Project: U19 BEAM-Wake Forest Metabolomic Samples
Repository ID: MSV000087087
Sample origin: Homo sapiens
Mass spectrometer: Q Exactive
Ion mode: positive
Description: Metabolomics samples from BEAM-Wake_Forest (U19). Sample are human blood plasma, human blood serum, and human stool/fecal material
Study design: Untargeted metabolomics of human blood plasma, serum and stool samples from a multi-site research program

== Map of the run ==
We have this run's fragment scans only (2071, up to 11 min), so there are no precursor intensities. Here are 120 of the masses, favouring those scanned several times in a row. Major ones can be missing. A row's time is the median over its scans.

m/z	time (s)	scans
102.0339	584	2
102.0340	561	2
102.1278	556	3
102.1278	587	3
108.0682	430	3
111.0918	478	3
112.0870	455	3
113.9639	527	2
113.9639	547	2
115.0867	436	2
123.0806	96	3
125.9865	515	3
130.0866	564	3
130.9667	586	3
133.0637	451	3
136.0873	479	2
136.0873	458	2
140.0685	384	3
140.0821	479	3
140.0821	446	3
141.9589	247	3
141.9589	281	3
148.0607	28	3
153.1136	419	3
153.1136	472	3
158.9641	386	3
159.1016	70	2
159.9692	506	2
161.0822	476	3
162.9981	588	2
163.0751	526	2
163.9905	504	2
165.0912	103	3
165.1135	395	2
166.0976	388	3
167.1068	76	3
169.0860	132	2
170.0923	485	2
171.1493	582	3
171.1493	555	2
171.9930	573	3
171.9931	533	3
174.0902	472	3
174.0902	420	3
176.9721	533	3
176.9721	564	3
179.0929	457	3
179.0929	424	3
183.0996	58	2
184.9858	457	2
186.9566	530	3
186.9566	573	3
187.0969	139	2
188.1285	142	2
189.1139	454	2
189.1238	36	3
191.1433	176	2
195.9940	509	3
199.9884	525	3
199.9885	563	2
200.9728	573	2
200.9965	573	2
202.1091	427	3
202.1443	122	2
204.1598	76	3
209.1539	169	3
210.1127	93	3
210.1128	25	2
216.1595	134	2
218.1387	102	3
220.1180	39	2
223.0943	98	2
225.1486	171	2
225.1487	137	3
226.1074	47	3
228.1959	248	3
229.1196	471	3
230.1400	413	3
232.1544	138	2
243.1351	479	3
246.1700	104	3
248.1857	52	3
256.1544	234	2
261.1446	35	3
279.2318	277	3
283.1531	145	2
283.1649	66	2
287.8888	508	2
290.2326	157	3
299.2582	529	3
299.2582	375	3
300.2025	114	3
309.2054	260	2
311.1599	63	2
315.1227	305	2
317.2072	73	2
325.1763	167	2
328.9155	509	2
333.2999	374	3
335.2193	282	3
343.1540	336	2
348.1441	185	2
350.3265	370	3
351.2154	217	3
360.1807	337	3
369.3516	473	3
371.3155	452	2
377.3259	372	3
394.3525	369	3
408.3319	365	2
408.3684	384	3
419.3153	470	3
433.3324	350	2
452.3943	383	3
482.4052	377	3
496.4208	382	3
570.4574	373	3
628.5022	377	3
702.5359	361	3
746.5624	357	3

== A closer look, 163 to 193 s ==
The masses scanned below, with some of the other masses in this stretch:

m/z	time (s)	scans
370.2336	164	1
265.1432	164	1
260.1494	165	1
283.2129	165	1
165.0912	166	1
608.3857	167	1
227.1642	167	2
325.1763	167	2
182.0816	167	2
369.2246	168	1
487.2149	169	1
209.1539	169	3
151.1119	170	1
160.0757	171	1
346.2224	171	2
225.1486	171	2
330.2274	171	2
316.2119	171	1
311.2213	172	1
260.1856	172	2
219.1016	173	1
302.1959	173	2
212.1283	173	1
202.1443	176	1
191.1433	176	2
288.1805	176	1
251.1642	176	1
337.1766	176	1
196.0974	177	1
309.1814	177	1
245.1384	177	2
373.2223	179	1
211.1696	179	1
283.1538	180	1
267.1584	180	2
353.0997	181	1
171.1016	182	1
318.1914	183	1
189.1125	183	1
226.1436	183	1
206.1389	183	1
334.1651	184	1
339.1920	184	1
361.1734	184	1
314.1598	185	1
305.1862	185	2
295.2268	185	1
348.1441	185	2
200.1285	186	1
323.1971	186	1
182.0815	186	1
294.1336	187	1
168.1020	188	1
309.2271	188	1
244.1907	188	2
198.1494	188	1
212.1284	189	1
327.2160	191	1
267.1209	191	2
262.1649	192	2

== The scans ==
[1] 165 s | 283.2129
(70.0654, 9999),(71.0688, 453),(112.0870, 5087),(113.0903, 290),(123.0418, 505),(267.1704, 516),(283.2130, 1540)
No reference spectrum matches. Tentative formulas, best first: C14H27N4O2+, score 0.59. The first would be C14H26N4O2 as [M+H]+. Under C14H27N4O2+: peaks explained: 112.0870 C5H10N3+, 70.0654 C4H8N+.

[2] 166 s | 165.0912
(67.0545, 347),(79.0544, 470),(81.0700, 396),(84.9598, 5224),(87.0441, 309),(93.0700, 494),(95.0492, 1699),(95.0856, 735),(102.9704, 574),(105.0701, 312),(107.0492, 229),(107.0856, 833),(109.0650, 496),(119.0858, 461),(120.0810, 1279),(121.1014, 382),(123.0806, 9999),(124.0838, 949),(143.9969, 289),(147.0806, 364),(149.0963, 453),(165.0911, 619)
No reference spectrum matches. No confident formula. Precursor loses C2H2O to 123.0806. Small ions: 123.0806 C8H11O+, 120.0810 C8H10N+, 107.0856 C8H11+, 95.0856 C7H11+, 95.0492 C6H7O+.

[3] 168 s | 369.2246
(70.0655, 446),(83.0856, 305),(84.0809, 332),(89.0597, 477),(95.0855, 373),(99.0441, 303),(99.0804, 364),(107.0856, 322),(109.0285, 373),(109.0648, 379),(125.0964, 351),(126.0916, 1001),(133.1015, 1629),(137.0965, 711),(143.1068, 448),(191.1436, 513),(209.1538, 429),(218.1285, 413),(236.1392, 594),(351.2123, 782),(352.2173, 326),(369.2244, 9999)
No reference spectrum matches. No confident formula. Small ions: 143.1068 C8H15O2+, 137.0965 C9H13O+, 133.1015 C10H13+, 126.0916 C7H12NO+, 125.0964 C8H13O+, 109.0648 C7H9O+, 109.0285 C6H5O2+, 107.0856 C8H11+, 99.0804 C6H11O+, 99.0441 C5H7O2+, 95.0855 C7H11+, 89.0597 C4H9O2+, 84.0809 C5H10N+, 83.0856 C6H11+, 70.0655 C4H8N+. Often a marker: 89.0597 (polyethylene glycol unit), 84.0809 (lysine or pipecolate immonium), 70.0655 (proline immonium); isomers are possible.

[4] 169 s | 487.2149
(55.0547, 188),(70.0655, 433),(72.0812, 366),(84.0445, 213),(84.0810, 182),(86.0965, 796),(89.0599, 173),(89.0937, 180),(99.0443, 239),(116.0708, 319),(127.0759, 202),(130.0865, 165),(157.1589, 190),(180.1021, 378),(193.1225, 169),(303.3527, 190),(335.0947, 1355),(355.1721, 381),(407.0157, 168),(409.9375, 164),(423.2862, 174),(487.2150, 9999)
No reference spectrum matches. Tentative formulas, best first: C30H32ClN2O2+, score 0.15. Precursor loses C5H8O4 to 355.1721. Small ions: 157.1589 C10H21O+, 130.0865 C6H12NO2+, 127.0759 C7H11O2+, 116.0708 C5H10NO2+, 99.0443 C5H7O2+, 89.0599 C4H9O2+, 86.0965 C5H12N+, 84.0810 C5H10N+, 84.0445 C4H6NO+, 72.0812 C4H10N+, 70.0655 C4H8N+, 55.0547 C4H7+. Often a marker: 86.0965 (leucine or isoleucine immonium), 84.0445 (glutamate or glutamine fragment), 70.0655 (proline immonium); isomers are possible.

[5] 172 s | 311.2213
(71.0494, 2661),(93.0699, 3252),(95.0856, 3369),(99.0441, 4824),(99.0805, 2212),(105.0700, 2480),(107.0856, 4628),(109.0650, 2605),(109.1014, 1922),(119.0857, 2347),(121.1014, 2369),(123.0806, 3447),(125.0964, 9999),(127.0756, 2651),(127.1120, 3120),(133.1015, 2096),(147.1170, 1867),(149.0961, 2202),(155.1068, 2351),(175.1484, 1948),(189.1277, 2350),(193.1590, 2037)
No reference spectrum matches. No confident formula. Small ions: 155.1068 C9H15O2+, 149.0961 C10H13O+, 147.1170 C11H15+, 133.1015 C10H13+, 127.1120 C8H15O+, 127.0756 C7H11O2+, 125.0964 C8H13O+, 123.0806 C8H11O+, 121.1014 C9H13+, 119.0857 C9H11+, 109.1014 C8H13+, 109.0650 C7H9O+, 107.0856 C8H11+, 105.0700 C8H9+, 99.0805 C6H11O+, 99.0441 C5H7O2+, 95.0856 C7H11+, 93.0699 C7H9+, 71.0494 C4H7O+.

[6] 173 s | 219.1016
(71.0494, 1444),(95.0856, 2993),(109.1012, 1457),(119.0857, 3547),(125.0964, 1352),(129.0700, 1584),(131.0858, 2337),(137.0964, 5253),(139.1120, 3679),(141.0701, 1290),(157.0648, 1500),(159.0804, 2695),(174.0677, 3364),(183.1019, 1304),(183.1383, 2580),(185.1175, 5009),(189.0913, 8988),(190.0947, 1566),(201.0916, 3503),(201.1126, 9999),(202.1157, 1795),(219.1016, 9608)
Composition C13H15O3+; not identified further.
Peaks: 71.0494 = C4H7O+ (loss of C9H8O2); 95.0856 = C7H11+ (loss of C6H4O3); 119.0857 = C9H11+ (loss of C4H4O3); 129.0700 = C10H9+ (loss of C3H6O3); 131.0858 = C10H11+ (loss of C3H4O3); 137.0964 = C9H13O+ (loss of C4H2O2); 141.0701 = C11H9+ (loss of C2H6O3); 157.0648 = C11H9O+ (loss of C2H6O2); 159.0804 = C11H11O+ (loss of C2H4O2); 174.0677 = C11H10O2+•; 189.0913 = C12H13O2+ (loss of CH2O); 201.0916 = C13H13O2+ (loss of H2O); 219.1016 = C13H15O3+ precursor

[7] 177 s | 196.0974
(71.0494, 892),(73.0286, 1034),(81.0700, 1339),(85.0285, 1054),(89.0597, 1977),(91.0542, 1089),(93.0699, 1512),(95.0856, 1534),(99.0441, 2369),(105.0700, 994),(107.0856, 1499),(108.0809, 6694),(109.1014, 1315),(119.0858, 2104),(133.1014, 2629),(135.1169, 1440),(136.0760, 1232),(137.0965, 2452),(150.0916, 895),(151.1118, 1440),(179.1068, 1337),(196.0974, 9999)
Ion C10H14NO3+, likely [M+H]+ of C10H13NO3; structure open.
Peaks: 71.0494 = C4H7O+ (loss of C6H7NO2); 73.0286 = C3H5O2+ (loss of C7H9NO); 81.0700 = C6H9+ (loss of C4H5NO3); 85.0285 = C4H5O2+ (loss of C6H9NO); 89.0597 = C4H9O2+ (loss of C6H5NO); 91.0542 = C7H7+ (loss of C3H7NO3); 93.0699 = C7H9+ (loss of C3H5NO3); 95.0856 = C7H11+ (loss of C3H3NO3); 99.0441 = C5H7O2+ (loss of C5H7NO); 105.0700 = C8H9+ (loss of C2H5NO3); 107.0856 = C8H11+ (loss of C2H3NO3); 108.0809 = C7H10N+ (loss of C3H4O3); 109.1014 = C8H13+ (loss of C2HNO3); 119.0858 = C9H11+ (loss of CH3NO3); 136.0760 = C8H10NO+ (loss of C2H4O2); 137.0965 = C9H13O+ (loss of CHNO2); 150.0916 = C9H12NO+ (loss of CH2O2); 196.0974 = C10H14NO3+ precursor

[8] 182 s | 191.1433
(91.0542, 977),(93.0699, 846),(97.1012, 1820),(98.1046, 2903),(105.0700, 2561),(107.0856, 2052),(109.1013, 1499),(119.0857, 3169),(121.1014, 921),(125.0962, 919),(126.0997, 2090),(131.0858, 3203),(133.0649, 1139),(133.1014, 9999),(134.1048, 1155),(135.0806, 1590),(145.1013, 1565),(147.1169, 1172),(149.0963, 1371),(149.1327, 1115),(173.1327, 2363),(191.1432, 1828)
Composition C13H19O+; not identified further.
Peaks: 91.0542 = C7H7+ (loss of C6H12O); 93.0699 = C7H9+ (loss of C6H10O); 97.1012 = C7H13+ (loss of C6H6O); 105.0700 = C8H9+ (loss of C5H10O); 107.0856 = C8H11+ (loss of C5H8O); 109.1013 = C8H13+ (loss of C5H6O); 119.0857 = C9H11+ (loss of C4H8O); 121.1014 = C9H13+ (loss of C4H6O); 125.0962 = C8H13O+ (loss of C5H6); 131.0858 = C10H11+ (loss of C3H8O); 133.0649 = C9H9O+ (loss of C4H10); 133.1014 = C10H13+ (loss of C3H6O); 135.0806 = C9H11O+ (loss of C4H8); 145.1013 = C11H13+ (loss of C2H6O); 147.1169 = C11H15+ (loss of C2H4O); 149.0963 = C10H13O+ (loss of C3H6); 149.1327 = C11H17+ (loss of C2H2O); 173.1327 = C13H17+ (loss of H2O); 191.1432 = C13H19O+ precursor

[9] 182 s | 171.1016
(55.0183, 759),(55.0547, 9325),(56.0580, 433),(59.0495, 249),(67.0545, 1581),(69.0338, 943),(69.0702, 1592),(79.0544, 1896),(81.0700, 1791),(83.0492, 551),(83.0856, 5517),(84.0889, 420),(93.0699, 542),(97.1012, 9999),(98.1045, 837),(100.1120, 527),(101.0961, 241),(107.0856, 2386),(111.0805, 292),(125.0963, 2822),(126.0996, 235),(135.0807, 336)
Composition C9H15O3+; not identified further. Likely class: Lactones.
Peaks: 55.0183 = C3H3O+ (loss of C6H12O2); 55.0547 = C4H7+ (loss of C5H8O3); 67.0545 = C5H7+ (loss of C4H8O3); 69.0338 = C4H5O+ (loss of C5H10O2); 69.0702 = C5H9+ (loss of C4H6O3); 79.0544 = C6H7+ (loss of C3H8O3); 81.0700 = C6H9+ (loss of C3H6O3); 83.0492 = C5H7O+ (loss of C4H8O2); 83.0856 = C6H11+ (loss of C3H4O3); 93.0699 = C7H9+ (loss of C2H6O3); 97.1012 = C7H13+ (loss of C2H2O3); 107.0856 = C8H11+ (loss of CH2O2 + H2O); 125.0963 = C8H13O+ (loss of CH2O2)

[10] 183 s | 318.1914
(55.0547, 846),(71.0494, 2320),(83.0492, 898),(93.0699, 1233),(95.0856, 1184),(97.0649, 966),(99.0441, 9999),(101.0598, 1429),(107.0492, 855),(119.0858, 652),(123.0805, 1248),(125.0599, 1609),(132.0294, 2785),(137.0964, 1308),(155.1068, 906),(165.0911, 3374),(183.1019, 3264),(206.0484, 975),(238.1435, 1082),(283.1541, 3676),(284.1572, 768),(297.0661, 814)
Composition C15H28NO6+; not identified further.
Peaks: 55.0547 = C4H7+; 71.0494 = C4H7O+; 83.0492 = C5H7O+; 93.0699 = C7H9+; 95.0856 = C7H11+; 97.0649 = C6H9O+; 99.0441 = C5H7O2+; 101.0598 = C5H9O2+; 107.0492 = C7H7O+; 119.0858 = C9H11+; 123.0805 = C8H11O+ (loss of C7H17NO5); 125.0599 = C7H9O2+ (loss of C8H19NO4); 137.0964 = C9H13O+ (loss of C6H15NO5); 155.1068 = C9H15O2+ (loss of C6H13NO4); 165.0911 = C10H13O2+; 183.1019 = C10H15O3+ (loss of C5H13NO3); 238.1435 = C13H20NO3+; 283.1541 = C15H23O5+ (loss of H2O + NH3)

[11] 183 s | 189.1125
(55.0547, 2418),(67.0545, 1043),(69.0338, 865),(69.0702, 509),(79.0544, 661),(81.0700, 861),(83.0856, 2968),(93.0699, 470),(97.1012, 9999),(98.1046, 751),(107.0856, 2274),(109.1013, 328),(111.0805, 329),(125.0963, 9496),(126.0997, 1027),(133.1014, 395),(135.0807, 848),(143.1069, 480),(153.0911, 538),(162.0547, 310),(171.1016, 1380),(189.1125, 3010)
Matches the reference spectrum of Azelaic acid. Formula C9H16O4, ion [M+H]+, structure O=C(O)CCCCCCCC(=O)O.
Peaks: 55.0547 = C4H7+ (loss of C5H10O4); 67.0545 = C5H7+ (loss of C4H10O4); 69.0338 = C4H5O+ (loss of C5H12O3); 69.0702 = C5H9+ (loss of C4H8O4); 79.0544 = C6H7+; 81.0700 = C6H9+ (loss of C3H8O4); 83.0856 = C6H11+ (loss of C3H6O4); 93.0699 = C7H9+; 97.1012 = C7H13+ (loss of C2H4O4); 107.0856 = C8H11+; 109.1013 = C8H13+ (loss of CH4O4); 111.0805 = C7H11O+ (loss of C2H6O3); 125.0963 = C8H13O+ (loss of CH2O2 + H2O); 135.0807 = C9H11O+ (loss of 3 H2O); 143.1069 = C8H15O2+ (loss of CH2O2); 153.0911 = C9H13O2+ (loss of 2 H2O); 171.1016 = C9H15O3+ (loss of H2O); 189.1125 = C9H17O4+ precursor

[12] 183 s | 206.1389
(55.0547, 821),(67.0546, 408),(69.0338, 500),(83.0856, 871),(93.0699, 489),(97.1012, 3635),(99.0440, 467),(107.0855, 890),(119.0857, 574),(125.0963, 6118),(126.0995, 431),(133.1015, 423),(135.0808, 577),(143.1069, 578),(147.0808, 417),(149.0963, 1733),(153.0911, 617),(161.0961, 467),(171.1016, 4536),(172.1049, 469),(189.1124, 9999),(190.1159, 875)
Elutes with scan 11, and the two masses fit one molecule, C9H16O4, as [M+H]+ there and [M+NH4]+ here. The ion is then C9H20NO4+.
Candidates for C9H16O4 [M+NH4]+, with the chance of each: Azelaic acid, O=C(O)CCCCCCCC(=O)O, p=24%; not listed, p=76%
Peaks: 55.0547 = C4H7+ (loss of C5H13NO4); 67.0546 = C5H7+; 69.0338 = C4H5O+; 83.0856 = C6H11+ (loss of C3H9NO4); 93.0699 = C7H9+; 97.1012 = C7H13+ (loss of C2H7NO4); 99.0440 = C5H7O2+; 107.0855 = C8H11+; 125.0963 = C8H13O+; 135.0808 = C9H11O+; 143.1069 = C8H15O2+ (loss of CH5NO2); 153.0911 = C9H13O2+ (loss of 2 H2O + NH3); 171.1016 = C9H15O3+ (loss of H2O + NH3); 189.1124 = C9H17O4+ (loss of NH3)

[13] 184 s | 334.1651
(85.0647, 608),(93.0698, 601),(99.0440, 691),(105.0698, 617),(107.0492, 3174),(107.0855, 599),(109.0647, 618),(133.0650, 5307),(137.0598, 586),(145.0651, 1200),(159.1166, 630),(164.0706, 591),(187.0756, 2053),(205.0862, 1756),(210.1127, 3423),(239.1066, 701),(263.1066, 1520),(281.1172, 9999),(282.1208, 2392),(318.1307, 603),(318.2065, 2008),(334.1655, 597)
Composition C18H24NO5+; not identified further.
Peaks: 85.0647 = C5H9O+; 93.0698 = C7H9+; 99.0440 = C5H7O2+; 105.0698 = C8H9+; 107.0492 = C7H7O+; 107.0855 = C8H11+; 109.0647 = C7H9O+; 133.0650 = C9H9O+; 137.0598 = C8H9O2+ (loss of C10H15NO3); 145.0651 = C10H9O+ (loss of C8H15NO4); 159.1166 = C12H15+ (loss of C6H9NO5); 164.0706 = C9H10NO2+ (loss of C9H14O3); 187.0756 = C12H11O2+ (loss of C6H13NO3); 205.0862 = C12H13O3+ (loss of C6H11NO2); 210.1127 = C11H16NO3+ (loss of C7H8O2); 239.1066 = C16H15O2+; 263.1066 = C18H15O2+; 281.1172 = C18H17O3+ (loss of 2 H2O + NH3); 334.1655 = C18H24NO5+ precursor

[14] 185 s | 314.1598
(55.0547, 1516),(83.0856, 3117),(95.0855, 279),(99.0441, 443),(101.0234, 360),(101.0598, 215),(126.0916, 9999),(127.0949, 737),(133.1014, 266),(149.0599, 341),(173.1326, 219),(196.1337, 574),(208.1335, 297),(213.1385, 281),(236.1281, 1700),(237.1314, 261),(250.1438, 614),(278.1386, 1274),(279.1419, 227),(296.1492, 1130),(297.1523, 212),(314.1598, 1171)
Composition C15H24NO6+; not identified further.
Peaks: 55.0547 = C4H7+; 83.0856 = C6H11+; 99.0441 = C5H7O2+; 126.0916 = C7H12NO+ (loss of C8H12O5); 196.1337 = C11H18NO2+ (loss of C4H6O4); 236.1281 = C13H18NO3+ (loss of C2H6O3); 250.1438 = C14H20NO3+ (loss of CH2O2 + H2O); 278.1386 = C15H20NO4+ (loss of 2 H2O); 296.1492 = C15H22NO5+ (loss of H2O); 314.1598 = C15H24NO6+ precursor

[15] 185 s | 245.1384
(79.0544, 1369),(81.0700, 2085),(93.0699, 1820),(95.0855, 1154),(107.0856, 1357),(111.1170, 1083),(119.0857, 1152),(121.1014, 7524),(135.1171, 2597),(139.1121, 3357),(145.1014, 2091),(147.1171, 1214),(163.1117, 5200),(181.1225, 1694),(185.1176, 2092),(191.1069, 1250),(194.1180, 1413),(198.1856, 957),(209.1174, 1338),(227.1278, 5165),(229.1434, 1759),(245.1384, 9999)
Composition C12H21O5+; not identified further.
Peaks: 79.0544 = C6H7+ (loss of C6H14O5); 81.0700 = C6H9+ (loss of C6H12O5); 93.0699 = C7H9+ (loss of C5H12O5); 95.0855 = C7H11+ (loss of C5H10O5); 107.0856 = C8H11+ (loss of C4H10O5); 111.1170 = C8H15+ (loss of C4H6O5); 119.0857 = C9H11+; 121.1014 = C9H13+ (loss of C3H8O5); 135.1171 = C10H15+ (loss of C2H6O5); 139.1121 = C9H15O+ (loss of C3H6O4); 145.1014 = C11H13+; 147.1171 = C11H15+; 163.1117 = C11H15O+; 181.1225 = C11H17O2+ (loss of CH2O2 + H2O); 185.1176 = C10H17O3+ (loss of C2H4O2); 191.1069 = C12H15O2+ (loss of 3 H2O); 209.1174 = C12H17O3+ (loss of 2 H2O); 227.1278 = C12H19O4+ (loss of H2O); 245.1384 = C12H21O5+ precursor

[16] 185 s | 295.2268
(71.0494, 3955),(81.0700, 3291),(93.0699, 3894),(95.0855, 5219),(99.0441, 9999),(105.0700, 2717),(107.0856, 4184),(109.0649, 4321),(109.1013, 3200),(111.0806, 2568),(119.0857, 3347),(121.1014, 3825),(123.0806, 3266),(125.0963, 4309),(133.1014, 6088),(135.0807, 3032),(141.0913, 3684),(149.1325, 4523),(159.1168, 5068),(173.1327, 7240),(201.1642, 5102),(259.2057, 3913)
Composition C18H31O3+; not identified further.
Peaks: 71.0494 = C4H7O+; 81.0700 = C6H9+; 93.0699 = C7H9+; 95.0855 = C7H11+; 99.0441 = C5H7O2+ (loss of C13H24O); 105.0700 = C8H9+ (loss of C10H22O3); 107.0856 = C8H11+ (loss of C10H20O3); 109.0649 = C7H9O+ (loss of C11H22O2); 109.1013 = C8H13+ (loss of C10H18O3); 111.0806 = C7H11O+ (loss of C11H20O2); 119.0857 = C9H11+ (loss of C9H20O3); 121.1014 = C9H13+ (loss of C9H18O3); 123.0806 = C8H11O+ (loss of C10H20O2); 125.0963 = C8H13O+ (loss of C10H18O2); 133.1014 = C10H13+ (loss of C8H18O3); 135.0807 = C9H11O+ (loss of C9H20O2); 141.0913 = C8H13O2+ (loss of C10H18O); 149.1325 = C11H17+ (loss of C7H14O3); 159.1168 = C12H15+; 201.1642 = C15H21+; 259.2057 = C18H27O+ (loss of 2 H2O)

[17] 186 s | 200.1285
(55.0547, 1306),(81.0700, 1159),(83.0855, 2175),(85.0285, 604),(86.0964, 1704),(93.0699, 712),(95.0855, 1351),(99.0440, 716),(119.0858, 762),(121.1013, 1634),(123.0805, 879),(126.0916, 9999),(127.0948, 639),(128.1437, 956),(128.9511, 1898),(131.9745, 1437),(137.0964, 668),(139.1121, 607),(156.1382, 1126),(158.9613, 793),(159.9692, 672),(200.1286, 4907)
Composition C10H18NO3+; not identified further.
Peaks: 55.0547 = C4H7+ (loss of C6H11NO3); 81.0700 = C6H9+ (loss of C4H9NO3); 83.0855 = C6H11+ (loss of C4H7NO3); 85.0285 = C4H5O2+ (loss of C6H13NO); 86.0964 = C5H12N+ (loss of C5H6O3); 93.0699 = C7H9+ (loss of C3H9NO3); 95.0855 = C7H11+ (loss of C3H7NO3); 99.0440 = C5H7O2+ (loss of C5H11NO); 119.0858 = C9H11+; 121.1013 = C9H13+ (loss of CH5NO3); 123.0805 = C8H11O+ (loss of C2H7NO2); 126.0916 = C7H12NO+ (loss of C3H6O2); 128.1437 = C8H18N+ (loss of C2O3); 137.0964 = C9H13O+ (loss of CH5NO2); 139.1121 = C9H15O+ (loss of CH3NO2); 156.1382 = C9H18NO+ (loss of CO2); 200.1286 = C10H18NO3+ precursor

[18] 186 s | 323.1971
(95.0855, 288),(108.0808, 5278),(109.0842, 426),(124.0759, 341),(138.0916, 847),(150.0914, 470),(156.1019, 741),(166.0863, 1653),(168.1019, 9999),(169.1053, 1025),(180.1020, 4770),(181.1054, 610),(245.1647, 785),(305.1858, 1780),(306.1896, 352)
Tentative composition C17H27N2O4+.
Peaks: 108.0808 = C7H10N+; 138.0916 = C8H12NO+ (loss of C9H15NO3); 150.0914 = C9H12NO+ (loss of C8H15NO3); 156.1019 = C8H14NO2+ (loss of C9H13NO2); 166.0863 = C9H12NO2+ (loss of C8H15NO2); 168.1019 = C9H14NO2+ (loss of C8H13NO2); 180.1020 = C10H14NO2+ (loss of C7H13NO2); 245.1647 = C15H21N2O+ (loss of C2H6O3); 305.1858 = C17H25N2O3+ (loss of H2O)

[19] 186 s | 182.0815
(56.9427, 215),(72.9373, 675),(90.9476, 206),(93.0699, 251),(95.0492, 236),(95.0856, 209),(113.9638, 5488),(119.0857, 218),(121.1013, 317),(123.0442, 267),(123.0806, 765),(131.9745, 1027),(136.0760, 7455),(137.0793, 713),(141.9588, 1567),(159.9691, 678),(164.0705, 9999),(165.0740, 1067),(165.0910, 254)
Ion C9H12NO3+, likely [M+H]+ of C9H11NO3; structure open.
Peaks: 123.0806 = C8H11O+ (loss of CHNO2); 136.0760 = C8H10NO+ (loss of CH2O2); 164.0705 = C9H10NO2+ (loss of H2O)

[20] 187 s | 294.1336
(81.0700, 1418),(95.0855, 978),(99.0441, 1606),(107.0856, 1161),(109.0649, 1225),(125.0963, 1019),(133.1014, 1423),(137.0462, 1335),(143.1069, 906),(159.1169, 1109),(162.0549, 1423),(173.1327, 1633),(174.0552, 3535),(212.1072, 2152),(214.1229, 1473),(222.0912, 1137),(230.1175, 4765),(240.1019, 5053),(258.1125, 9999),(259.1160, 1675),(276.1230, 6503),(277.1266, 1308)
Ion C15H20NO5+, likely [M+H]+ of C15H19NO5; structure open.
Peaks: 81.0700 = C6H9+; 95.0855 = C7H11+ (loss of C8H9NO5); 99.0441 = C5H7O2+ (loss of C10H13NO3); 107.0856 = C8H11+ (loss of C7H9NO5); 109.0649 = C7H9O+ (loss of C8H11NO4); 125.0963 = C8H13O+ (loss of C7H7NO4); 133.1014 = C10H13+ (loss of C5H7NO5); 143.1069 = C8H15O2+ (loss of C7H5NO3); 159.1169 = C12H15+ (loss of C3H5NO5); 162.0549 = C9H8NO2+ (loss of C6H12O3); 173.1327 = C13H17+ (loss of C2H3NO5); 174.0552 = C10H8NO2+ (loss of C5H12O3); 212.1072 = C14H14NO+; 214.1229 = C14H16NO+ (loss of CH4O4); 222.0912 = C15H12NO+; 230.1175 = C14H16NO2+ (loss of CH2O2 + H2O); 240.1019 = C15H14NO2+ (loss of 3 H2O); 258.1125 = C15H16NO3+ (loss of 2 H2O); 276.1230 = C15H18NO4+ (loss of H2O)

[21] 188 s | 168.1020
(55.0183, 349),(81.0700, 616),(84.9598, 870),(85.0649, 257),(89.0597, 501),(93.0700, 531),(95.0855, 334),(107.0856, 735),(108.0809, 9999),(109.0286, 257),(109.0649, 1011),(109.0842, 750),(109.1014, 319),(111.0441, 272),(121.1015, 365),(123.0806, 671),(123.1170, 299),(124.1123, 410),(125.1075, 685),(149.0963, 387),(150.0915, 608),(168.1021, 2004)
Composition C9H14NO2+; not identified further.
Peaks: 81.0700 = C6H9+ (loss of C3H5NO2); 93.0700 = C7H9+ (loss of C2H5NO2); 107.0856 = C8H11+ (loss of CH3NO2); 108.0809 = C7H10N+ (loss of C2H4O2); 109.0649 = C7H9O+ (loss of C2H5NO); 123.0806 = C8H11O+ (loss of CH3NO); 124.1123 = C8H14N+ (loss of CO2); 150.0915 = C9H12NO+ (loss of H2O); 168.1021 = C9H14NO2+ precursor

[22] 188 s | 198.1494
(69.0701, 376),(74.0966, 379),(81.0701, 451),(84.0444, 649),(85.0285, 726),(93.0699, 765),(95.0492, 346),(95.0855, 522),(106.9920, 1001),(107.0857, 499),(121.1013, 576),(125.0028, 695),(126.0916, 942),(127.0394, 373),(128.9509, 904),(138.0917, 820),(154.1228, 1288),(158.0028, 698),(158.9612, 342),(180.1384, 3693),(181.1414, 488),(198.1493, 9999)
Composition C11H20NO2+; not identified further.
Peaks: 69.0701 = C5H9+ (loss of C6H11NO2); 74.0966 = C4H12N+ (loss of C7H8O2); 81.0701 = C6H9+ (loss of C5H11NO2); 84.0444 = C4H6NO+ (loss of C7H14O); 85.0285 = C4H5O2+ (loss of C7H15N); 93.0699 = C7H9+ (loss of C4H11NO2); 95.0492 = C6H7O+ (loss of C5H13NO); 95.0855 = C7H11+ (loss of C4H9NO2); 107.0857 = C8H11+ (loss of C3H9NO2); 121.1013 = C9H13+ (loss of C2H7NO2); 126.0916 = C7H12NO+ (loss of C4H8O); 138.0917 = C8H12NO+ (loss of C3H8O); 154.1228 = C9H16NO+ (loss of C2H4O); 180.1384 = C11H18NO+ (loss of H2O); 198.1493 = C11H20NO2+ precursor

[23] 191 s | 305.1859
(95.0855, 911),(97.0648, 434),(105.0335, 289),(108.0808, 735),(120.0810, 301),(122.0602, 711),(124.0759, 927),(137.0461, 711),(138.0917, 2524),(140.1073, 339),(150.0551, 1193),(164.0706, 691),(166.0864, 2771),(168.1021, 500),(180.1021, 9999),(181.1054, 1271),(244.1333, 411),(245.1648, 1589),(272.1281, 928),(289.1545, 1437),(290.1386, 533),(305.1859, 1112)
Composition C17H25N2O3+; not identified further.
Peaks: 95.0855 = C7H11+; 97.0648 = C6H9O+; 108.0808 = C7H10N+ (loss of C10H15NO3); 122.0602 = C7H8NO+ (loss of C10H17NO2); 124.0759 = C7H10NO+ (loss of C10H15NO2); 138.0917 = C8H12NO+ (loss of C9H13NO2); 150.0551 = C8H8NO2+ (loss of C9H17NO); 164.0706 = C9H10NO2+ (loss of C8H15NO); 166.0864 = C9H12NO2+ (loss of C8H13NO); 168.1021 = C9H14NO2+ (loss of C8H11NO); 180.1021 = C10H14NO2+ (loss of C7H11NO); 244.1333 = C15H18NO2+ (loss of C2H7NO); 245.1648 = C15H21N2O+ (loss of C2H4O2); 289.1545 = C16H21N2O3+ (loss of CH4); 305.1859 = C17H25N2O3+ precursor

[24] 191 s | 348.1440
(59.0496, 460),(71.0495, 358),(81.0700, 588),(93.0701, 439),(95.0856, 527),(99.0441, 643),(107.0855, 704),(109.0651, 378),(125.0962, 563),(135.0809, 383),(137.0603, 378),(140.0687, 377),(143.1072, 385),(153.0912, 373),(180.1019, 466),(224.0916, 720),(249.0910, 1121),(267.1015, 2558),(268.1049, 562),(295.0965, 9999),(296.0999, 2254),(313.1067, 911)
Ion C18H22NO6+, likely [M+NH4]+ of C18H18O6; structure open.
Candidates for C18H18O6 [M+NH4]+, with the chance of each: O=C(O)CCc1ccc(O)c(-c2cc(CCC(=O)O)ccc2O)c1, p=20%; 2,2-bis(3-hydroxyphenyl)hexanedioic acid, O=C(O)CCCC(C(=O)O)(c1cccc(O)c1)c1cccc(O)c1, p=5%; not listed, p=75%
Peaks: 59.0496 = C3H7O+; 81.0700 = C6H9+; 93.0701 = C7H9+; 95.0856 = C7H11+; 99.0441 = C5H7O2+; 107.0855 = C8H11+; 125.0962 = C8H13O+; 180.1019 = C10H14NO2+ (loss of C8H8O4); 224.0916 = C11H14NO4+ (loss of C7H8O2); 249.0910 = C17H13O2+; 267.1015 = C17H15O3+; 295.0965 = C18H15O4+ (loss of 2 H2O + NH3); 313.1067 = C18H17O5+ (loss of H2O + NH3)

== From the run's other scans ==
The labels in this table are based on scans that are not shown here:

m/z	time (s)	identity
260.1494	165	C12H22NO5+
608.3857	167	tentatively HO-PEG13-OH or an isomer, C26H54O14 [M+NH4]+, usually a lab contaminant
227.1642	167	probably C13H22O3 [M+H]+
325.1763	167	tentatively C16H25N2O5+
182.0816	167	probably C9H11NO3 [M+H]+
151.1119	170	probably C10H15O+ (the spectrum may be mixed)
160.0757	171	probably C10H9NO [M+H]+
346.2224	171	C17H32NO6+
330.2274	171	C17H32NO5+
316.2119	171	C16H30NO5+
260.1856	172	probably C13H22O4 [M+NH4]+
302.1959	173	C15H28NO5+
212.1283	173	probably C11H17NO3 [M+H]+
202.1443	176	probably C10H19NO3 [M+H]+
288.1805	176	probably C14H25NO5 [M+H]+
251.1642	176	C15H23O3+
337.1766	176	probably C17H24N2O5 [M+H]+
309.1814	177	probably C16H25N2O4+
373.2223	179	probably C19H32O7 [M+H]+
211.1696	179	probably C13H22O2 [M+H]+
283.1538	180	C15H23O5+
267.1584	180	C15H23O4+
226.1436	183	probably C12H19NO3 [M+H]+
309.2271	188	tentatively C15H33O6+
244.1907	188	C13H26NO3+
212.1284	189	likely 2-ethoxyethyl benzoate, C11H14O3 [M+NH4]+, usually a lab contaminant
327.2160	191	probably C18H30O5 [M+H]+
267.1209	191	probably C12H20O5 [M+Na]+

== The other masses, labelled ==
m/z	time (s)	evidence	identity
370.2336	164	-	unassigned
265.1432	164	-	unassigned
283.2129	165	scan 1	unassigned
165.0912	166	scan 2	unassigned
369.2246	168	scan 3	unassigned
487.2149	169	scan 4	unassigned
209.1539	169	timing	probably [M+H-H2O]+ of the molecule that gives 227.1642 (C13H22O3)
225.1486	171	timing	probably [M+H-H2O]+ of the molecule that gives 260.1856 (C13H22O4)
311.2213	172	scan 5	unassigned
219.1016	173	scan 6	C13H15O3+
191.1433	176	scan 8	C13H19O+
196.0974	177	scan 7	probably C10H13NO3 [M+H]+
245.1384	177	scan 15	C12H21O5+
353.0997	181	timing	probably [M+Na]+ of the molecule that gives 348.1441 (C18H18O6)
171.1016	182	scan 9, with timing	probably [M+H-H2O]+ of the molecule that gives 189.1125 (putatively Azelaic acid)
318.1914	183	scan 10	C15H28NO6+
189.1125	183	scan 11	putatively Azelaic acid, C9H16O4 [M+H]+
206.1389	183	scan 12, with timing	probably [M+NH4]+ of the molecule that gives 189.1125 (putatively Azelaic acid)
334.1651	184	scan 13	C18H24NO5+
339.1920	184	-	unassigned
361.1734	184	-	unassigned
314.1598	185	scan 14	C15H24NO6+
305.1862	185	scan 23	C17H25N2O3+
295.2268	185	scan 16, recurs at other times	C18H31O3+ (perhaps background, or a peak's tail)
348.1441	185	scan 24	probably C18H18O6 [M+NH4]+
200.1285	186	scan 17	C10H18NO3+
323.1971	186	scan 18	tentatively C17H27N2O4+
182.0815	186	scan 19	probably C9H11NO3 [M+H]+
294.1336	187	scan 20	probably C15H19NO5 [M+H]+
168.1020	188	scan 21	C9H14NO2+
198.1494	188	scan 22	C11H20NO2+
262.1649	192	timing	probably [M+NH4]+ of the molecule that gives 267.1209 (C12H20O5)

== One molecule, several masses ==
- At 167 s, 2 masses probably come from one molecule, C13H22O3: 227.1642 [M+H]+ and 209.1539 [M+H-H2O]+.
- At 172 s, 2 masses probably come from one molecule, C13H22O4: 260.1856 [M+NH4]+ and 225.1486 [M+H-H2O]+.
- At 183 s, 3 masses probably come from one molecule, putatively Azelaic acid (C9H16O4): 189.1125 [M+H]+, 206.1389 [M+NH4]+ and 171.1016 [M+H-H2O]+.
- At 185 s, 2 masses probably come from one molecule, C18H18O6: 348.1441 [M+NH4]+ and 353.0997 [M+Na]+.
- At 191 s, 2 masses probably come from one molecule, C12H20O5: 267.1209 [M+Na]+ and 262.1649 [M+NH4]+.